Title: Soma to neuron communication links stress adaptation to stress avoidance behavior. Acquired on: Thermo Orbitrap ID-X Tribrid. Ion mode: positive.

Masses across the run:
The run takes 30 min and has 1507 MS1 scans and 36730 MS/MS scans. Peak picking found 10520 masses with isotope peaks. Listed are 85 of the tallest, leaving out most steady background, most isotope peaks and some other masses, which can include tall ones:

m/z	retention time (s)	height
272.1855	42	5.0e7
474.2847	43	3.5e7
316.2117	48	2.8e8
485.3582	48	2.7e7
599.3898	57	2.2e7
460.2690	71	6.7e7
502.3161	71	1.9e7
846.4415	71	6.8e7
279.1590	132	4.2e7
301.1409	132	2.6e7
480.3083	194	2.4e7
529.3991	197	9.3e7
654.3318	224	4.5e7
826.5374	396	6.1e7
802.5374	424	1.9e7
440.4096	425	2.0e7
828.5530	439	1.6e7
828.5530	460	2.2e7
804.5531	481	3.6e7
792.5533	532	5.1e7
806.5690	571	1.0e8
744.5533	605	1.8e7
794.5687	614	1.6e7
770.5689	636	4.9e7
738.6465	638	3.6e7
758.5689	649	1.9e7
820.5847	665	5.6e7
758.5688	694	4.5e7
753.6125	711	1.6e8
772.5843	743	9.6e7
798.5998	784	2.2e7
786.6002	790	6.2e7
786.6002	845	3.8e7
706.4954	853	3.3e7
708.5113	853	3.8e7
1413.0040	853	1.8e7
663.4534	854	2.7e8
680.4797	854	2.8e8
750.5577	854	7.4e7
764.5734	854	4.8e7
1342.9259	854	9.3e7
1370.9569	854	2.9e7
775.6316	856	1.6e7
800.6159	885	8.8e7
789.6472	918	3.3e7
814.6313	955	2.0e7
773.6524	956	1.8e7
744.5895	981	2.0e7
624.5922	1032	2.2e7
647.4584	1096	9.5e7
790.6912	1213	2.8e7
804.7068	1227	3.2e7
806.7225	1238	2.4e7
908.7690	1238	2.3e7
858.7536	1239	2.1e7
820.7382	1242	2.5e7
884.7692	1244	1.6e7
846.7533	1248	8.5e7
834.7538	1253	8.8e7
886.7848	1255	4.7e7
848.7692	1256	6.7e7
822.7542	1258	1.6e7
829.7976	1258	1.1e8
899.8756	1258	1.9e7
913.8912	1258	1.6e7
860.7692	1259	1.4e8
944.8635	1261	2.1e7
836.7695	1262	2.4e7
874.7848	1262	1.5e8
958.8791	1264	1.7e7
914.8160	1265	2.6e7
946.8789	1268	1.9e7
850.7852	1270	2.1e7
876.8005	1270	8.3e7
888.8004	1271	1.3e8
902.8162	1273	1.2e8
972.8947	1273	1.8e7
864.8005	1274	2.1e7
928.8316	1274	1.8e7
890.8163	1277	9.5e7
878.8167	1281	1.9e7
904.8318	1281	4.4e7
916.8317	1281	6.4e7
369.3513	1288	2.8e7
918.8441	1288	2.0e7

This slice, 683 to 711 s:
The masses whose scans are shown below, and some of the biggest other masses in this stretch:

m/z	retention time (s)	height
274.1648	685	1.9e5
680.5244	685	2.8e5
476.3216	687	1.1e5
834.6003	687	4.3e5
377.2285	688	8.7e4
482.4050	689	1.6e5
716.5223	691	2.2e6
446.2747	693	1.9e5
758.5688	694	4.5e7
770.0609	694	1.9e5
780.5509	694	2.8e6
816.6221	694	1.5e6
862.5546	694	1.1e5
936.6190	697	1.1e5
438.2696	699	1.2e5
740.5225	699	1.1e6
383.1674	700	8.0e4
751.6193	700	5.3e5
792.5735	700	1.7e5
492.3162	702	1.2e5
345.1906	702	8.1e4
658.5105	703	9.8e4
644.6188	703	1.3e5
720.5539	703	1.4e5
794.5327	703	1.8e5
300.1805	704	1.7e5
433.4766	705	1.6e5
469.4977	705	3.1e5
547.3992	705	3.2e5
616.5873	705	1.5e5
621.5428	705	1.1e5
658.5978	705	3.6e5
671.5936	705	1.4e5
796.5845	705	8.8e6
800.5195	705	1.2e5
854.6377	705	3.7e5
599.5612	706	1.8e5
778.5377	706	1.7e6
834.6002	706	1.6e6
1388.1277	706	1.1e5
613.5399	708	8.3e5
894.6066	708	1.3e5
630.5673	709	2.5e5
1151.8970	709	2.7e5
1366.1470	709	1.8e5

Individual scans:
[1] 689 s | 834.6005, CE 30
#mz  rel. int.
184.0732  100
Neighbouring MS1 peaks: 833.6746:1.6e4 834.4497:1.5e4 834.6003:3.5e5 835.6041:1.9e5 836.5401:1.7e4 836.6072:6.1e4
Fragments are those of a phosphatidylcholine. Mass fits PC 40:6, C48H84NO8P, as [M+H]+.
Assigned peaks:
  184.0732: C5H15NO4P+

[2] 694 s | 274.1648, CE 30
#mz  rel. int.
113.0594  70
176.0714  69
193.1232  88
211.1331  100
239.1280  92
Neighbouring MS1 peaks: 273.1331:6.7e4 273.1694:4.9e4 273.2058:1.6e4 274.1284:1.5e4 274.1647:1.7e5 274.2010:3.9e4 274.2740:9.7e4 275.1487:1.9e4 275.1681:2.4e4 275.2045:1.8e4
Best ion formula, uncertain: C13H24NO5+. Confidence 0.87.
Assigned peaks:
  113.0594: C6H9O2+
  211.1331: C12H19O3+
  239.1280: C13H19O4+

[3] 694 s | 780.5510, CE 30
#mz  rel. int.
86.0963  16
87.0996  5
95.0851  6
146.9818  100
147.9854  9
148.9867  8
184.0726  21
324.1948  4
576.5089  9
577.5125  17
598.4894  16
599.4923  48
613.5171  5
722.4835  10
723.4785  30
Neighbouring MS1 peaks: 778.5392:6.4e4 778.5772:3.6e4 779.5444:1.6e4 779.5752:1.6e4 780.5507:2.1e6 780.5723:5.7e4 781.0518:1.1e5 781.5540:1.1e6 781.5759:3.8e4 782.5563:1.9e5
A weak lead: PC 34:2, C42H80NO8P, [M+Na]+. Confidence 0.57.
Assigned peaks:
  86.0963: C5H12N+
  95.0851: C7H11+
  146.9818: C2H5NaO4P+
  324.1948: C21H26NO2+
  723.4785: C38H71NNaO8P+•

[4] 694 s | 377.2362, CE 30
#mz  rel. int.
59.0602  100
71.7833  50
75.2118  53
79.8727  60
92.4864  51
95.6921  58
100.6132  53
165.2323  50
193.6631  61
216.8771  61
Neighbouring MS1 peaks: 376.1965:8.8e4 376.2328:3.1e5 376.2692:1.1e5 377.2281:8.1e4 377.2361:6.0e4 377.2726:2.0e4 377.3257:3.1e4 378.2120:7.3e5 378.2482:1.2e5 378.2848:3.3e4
Best ion formula, uncertain: C18H34NO7+. The selected precursor is its M+1 isotope peak. The spectrum may be mixed.

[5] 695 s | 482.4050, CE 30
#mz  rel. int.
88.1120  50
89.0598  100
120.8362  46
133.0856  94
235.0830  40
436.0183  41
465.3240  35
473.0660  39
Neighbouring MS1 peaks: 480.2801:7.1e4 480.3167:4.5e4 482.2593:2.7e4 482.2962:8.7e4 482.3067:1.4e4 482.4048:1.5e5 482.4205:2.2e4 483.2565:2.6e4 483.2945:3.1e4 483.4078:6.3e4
The ion is C25H56NO7+. Confidence 0.96. Likely class: Organooxygen compounds. A better scan would help confirm this. The spectrum may be mixed.

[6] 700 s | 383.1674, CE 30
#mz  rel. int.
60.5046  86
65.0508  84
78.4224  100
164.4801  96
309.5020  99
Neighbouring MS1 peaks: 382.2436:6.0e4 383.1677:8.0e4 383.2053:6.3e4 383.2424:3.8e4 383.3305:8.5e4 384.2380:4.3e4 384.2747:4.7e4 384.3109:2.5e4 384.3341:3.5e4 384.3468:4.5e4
Best ion formula, uncertain: C17H28NaO8+. Another ion of the same compound would help confirm this. Much of the strong signal is not assigned to this ion. The spectrum may be mixed.

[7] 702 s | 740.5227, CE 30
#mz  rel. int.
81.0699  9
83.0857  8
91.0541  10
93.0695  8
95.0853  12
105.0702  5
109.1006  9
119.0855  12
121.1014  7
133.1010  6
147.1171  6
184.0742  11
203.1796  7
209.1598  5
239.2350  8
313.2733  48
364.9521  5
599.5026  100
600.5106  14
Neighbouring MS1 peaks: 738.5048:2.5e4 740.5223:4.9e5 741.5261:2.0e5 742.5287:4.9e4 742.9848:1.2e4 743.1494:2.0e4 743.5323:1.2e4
The ion is C41H75NO8P+. Confidence 1.00.
Assigned peaks:
  81.0699: C6H9+
  83.0857: C6H11+
  91.0541: C7H7+
  93.0695: C7H9+
  95.0853: C7H11+
  105.0702: C8H9+
  109.1006: C8H13+
  119.0855: C9H11+
  121.1014: C9H13+
  133.1010: C10H13+
  147.1171: C11H15+
  203.1796: C15H23+
  313.2733: C19H37O3+
  599.5026: C39H67O4+
  600.5106: C35H71NO4P+

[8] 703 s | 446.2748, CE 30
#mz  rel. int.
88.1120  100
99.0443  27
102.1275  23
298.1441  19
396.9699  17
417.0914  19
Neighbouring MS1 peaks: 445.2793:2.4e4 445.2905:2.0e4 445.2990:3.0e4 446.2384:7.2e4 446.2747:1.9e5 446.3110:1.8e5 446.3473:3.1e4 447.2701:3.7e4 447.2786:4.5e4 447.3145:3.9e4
Low-mass fragments fit 102.1275 C6H16N+, 99.0443 C5H7O2+, 88.1120 C5H14N+. The spectrum may be mixed.

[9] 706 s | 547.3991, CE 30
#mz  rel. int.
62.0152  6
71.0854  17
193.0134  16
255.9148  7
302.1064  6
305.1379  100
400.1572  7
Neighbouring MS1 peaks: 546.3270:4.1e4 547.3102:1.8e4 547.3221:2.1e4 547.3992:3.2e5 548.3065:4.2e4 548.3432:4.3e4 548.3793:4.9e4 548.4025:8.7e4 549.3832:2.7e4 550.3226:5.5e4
C33H55O6+; most likely C33H54O6 as [M+H]+. No structure assigned. Confidence 0.95.
Assigned peaks:
  71.0854: C5H11+
  193.0134: C9H5O5+
  305.1379: C17H21O5+

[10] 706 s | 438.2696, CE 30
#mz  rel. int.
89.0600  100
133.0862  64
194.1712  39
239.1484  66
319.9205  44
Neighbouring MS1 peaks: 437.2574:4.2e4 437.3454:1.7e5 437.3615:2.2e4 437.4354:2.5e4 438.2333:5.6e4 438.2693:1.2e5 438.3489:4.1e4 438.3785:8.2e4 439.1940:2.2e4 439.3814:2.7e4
Best ion formula, uncertain: C20H40NO9+. Confidence 0.54. The spectrum may be mixed.
Assigned peaks:
  89.0600: C4H9O2+
  133.0862: C6H13O3+
  239.1484: C10H23O6+

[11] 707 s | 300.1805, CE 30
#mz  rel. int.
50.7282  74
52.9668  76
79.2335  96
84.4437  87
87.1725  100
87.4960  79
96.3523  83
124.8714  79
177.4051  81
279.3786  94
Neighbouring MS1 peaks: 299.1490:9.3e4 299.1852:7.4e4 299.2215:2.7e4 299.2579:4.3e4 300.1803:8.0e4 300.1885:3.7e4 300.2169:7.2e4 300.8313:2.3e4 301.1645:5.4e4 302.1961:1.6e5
Best ion formula, uncertain: C15H26NO5+. A better scan would help confirm this. Much of the strong signal is not assigned to this ion. The spectrum may be mixed.

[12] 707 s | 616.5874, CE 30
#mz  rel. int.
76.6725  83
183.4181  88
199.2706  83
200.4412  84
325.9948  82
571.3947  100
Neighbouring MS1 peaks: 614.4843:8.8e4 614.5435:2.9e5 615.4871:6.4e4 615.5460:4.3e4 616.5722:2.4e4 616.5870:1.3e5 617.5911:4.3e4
Best ion formula, uncertain: C37H78NO5+. Another ion of the same compound would help confirm this. Much of the strong signal is not assigned to this ion.

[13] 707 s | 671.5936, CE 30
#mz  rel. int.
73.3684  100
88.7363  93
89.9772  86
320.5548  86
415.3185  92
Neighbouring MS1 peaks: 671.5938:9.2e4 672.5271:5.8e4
Best ion formula, uncertain: C39H79N2O6+. Another ion of the same compound would help confirm this. Much of the strong signal is not assigned to this ion.

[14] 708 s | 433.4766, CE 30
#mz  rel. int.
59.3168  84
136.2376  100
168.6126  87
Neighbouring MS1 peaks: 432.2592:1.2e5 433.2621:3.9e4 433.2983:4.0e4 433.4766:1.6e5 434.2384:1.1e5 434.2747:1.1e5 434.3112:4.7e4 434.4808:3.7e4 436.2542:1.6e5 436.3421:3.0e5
Best ion formula, uncertain: C31H61+. A better scan would help confirm this. Much of the strong signal is not assigned to this ion. The spectrum may be mixed.

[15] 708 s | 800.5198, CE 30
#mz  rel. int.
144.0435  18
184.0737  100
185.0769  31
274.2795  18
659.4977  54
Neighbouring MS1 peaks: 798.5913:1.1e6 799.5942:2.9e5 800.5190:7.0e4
The ion is C44H76NNaO8P+. Confidence 0.93. Likely class: Glycerophospholipids. A better scan would help confirm this.
Assigned peaks:
  144.0435: C9H6NO+

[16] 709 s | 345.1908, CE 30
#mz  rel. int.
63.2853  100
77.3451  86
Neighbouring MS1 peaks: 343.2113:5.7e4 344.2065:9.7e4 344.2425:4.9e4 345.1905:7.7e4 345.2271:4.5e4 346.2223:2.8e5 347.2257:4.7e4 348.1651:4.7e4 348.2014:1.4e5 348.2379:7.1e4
Best ion formula, uncertain: C17H29O7+. Another ion of the same compound would help confirm this. Much of the strong signal is not assigned to this ion.

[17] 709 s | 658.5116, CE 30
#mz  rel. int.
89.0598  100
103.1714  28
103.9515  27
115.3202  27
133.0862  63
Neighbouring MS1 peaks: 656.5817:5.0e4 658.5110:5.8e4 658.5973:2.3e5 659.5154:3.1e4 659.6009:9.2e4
Best ion formula, uncertain: C33H72NO11+. A better scan would help confirm this. Confidence 0.70. The spectrum may be mixed.
Assigned peaks:
  89.0598: C4H9O2+
  133.0862: C6H13O3+
Structure candidates for C33H68O11 [M+NH4]+, most likely first:
  C13-Alcohol-10-ethoxylate, CCCCCCCCCCCCCOCCOCCOCCOCCOCCOCCOCCOCCOCCOCCO: 17%
  other: 83%

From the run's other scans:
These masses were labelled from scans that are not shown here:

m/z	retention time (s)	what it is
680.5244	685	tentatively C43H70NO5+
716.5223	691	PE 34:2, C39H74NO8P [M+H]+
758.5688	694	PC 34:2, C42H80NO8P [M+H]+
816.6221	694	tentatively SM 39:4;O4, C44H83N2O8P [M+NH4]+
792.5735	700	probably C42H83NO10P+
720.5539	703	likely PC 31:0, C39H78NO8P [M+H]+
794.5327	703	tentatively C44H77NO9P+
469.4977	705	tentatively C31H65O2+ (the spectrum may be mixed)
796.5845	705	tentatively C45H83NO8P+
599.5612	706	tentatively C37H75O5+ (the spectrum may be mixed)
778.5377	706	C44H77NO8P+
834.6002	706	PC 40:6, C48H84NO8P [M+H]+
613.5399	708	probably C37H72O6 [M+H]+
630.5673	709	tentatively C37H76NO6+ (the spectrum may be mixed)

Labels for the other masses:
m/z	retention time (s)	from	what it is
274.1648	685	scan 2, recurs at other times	tentatively C13H24NO5+ (perhaps background, or a peak's tail)
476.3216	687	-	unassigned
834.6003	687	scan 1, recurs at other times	PC 40:6, C48H84NO8P [M+H]+ (perhaps background, or a peak's tail)
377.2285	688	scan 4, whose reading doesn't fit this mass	unassigned
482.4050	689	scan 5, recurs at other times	probably C25H56NO7+ (the spectrum may be mixed) (perhaps background, or a peak's tail)
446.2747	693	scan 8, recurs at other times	unassigned (perhaps background, or a peak's tail)
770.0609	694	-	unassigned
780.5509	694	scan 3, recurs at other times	tentatively PC 34:2, C42H80NO8P [M+Na]+ (perhaps background, or a peak's tail)
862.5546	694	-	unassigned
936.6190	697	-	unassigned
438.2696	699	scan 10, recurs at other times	tentatively C20H40NO9+ (the spectrum may be mixed) (perhaps background, or a peak's tail)
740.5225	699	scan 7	C41H75NO8P+
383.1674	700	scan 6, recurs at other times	tentatively C17H28NaO8+ (the spectrum may be mixed) (perhaps background, or a peak's tail)
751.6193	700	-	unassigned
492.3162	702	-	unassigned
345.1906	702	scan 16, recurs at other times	tentatively C17H29O7+ (the spectrum may be mixed) (perhaps background, or a peak's tail)
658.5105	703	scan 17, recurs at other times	tentatively C33H72NO11+ (the spectrum may be mixed) (perhaps background, or a peak's tail)
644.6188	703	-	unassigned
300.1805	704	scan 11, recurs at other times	tentatively C15H26NO5+ (the spectrum may be mixed) (perhaps background, or a peak's tail)
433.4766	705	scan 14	tentatively C31H61+ (the spectrum may be mixed)
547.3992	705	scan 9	probably C33H54O6 [M+H]+
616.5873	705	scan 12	tentatively C37H78NO5+ (the spectrum may be mixed)
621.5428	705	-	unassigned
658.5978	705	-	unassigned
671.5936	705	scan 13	tentatively C39H79N2O6+ (the spectrum may be mixed)
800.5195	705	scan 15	probably C44H76NNaO8P+
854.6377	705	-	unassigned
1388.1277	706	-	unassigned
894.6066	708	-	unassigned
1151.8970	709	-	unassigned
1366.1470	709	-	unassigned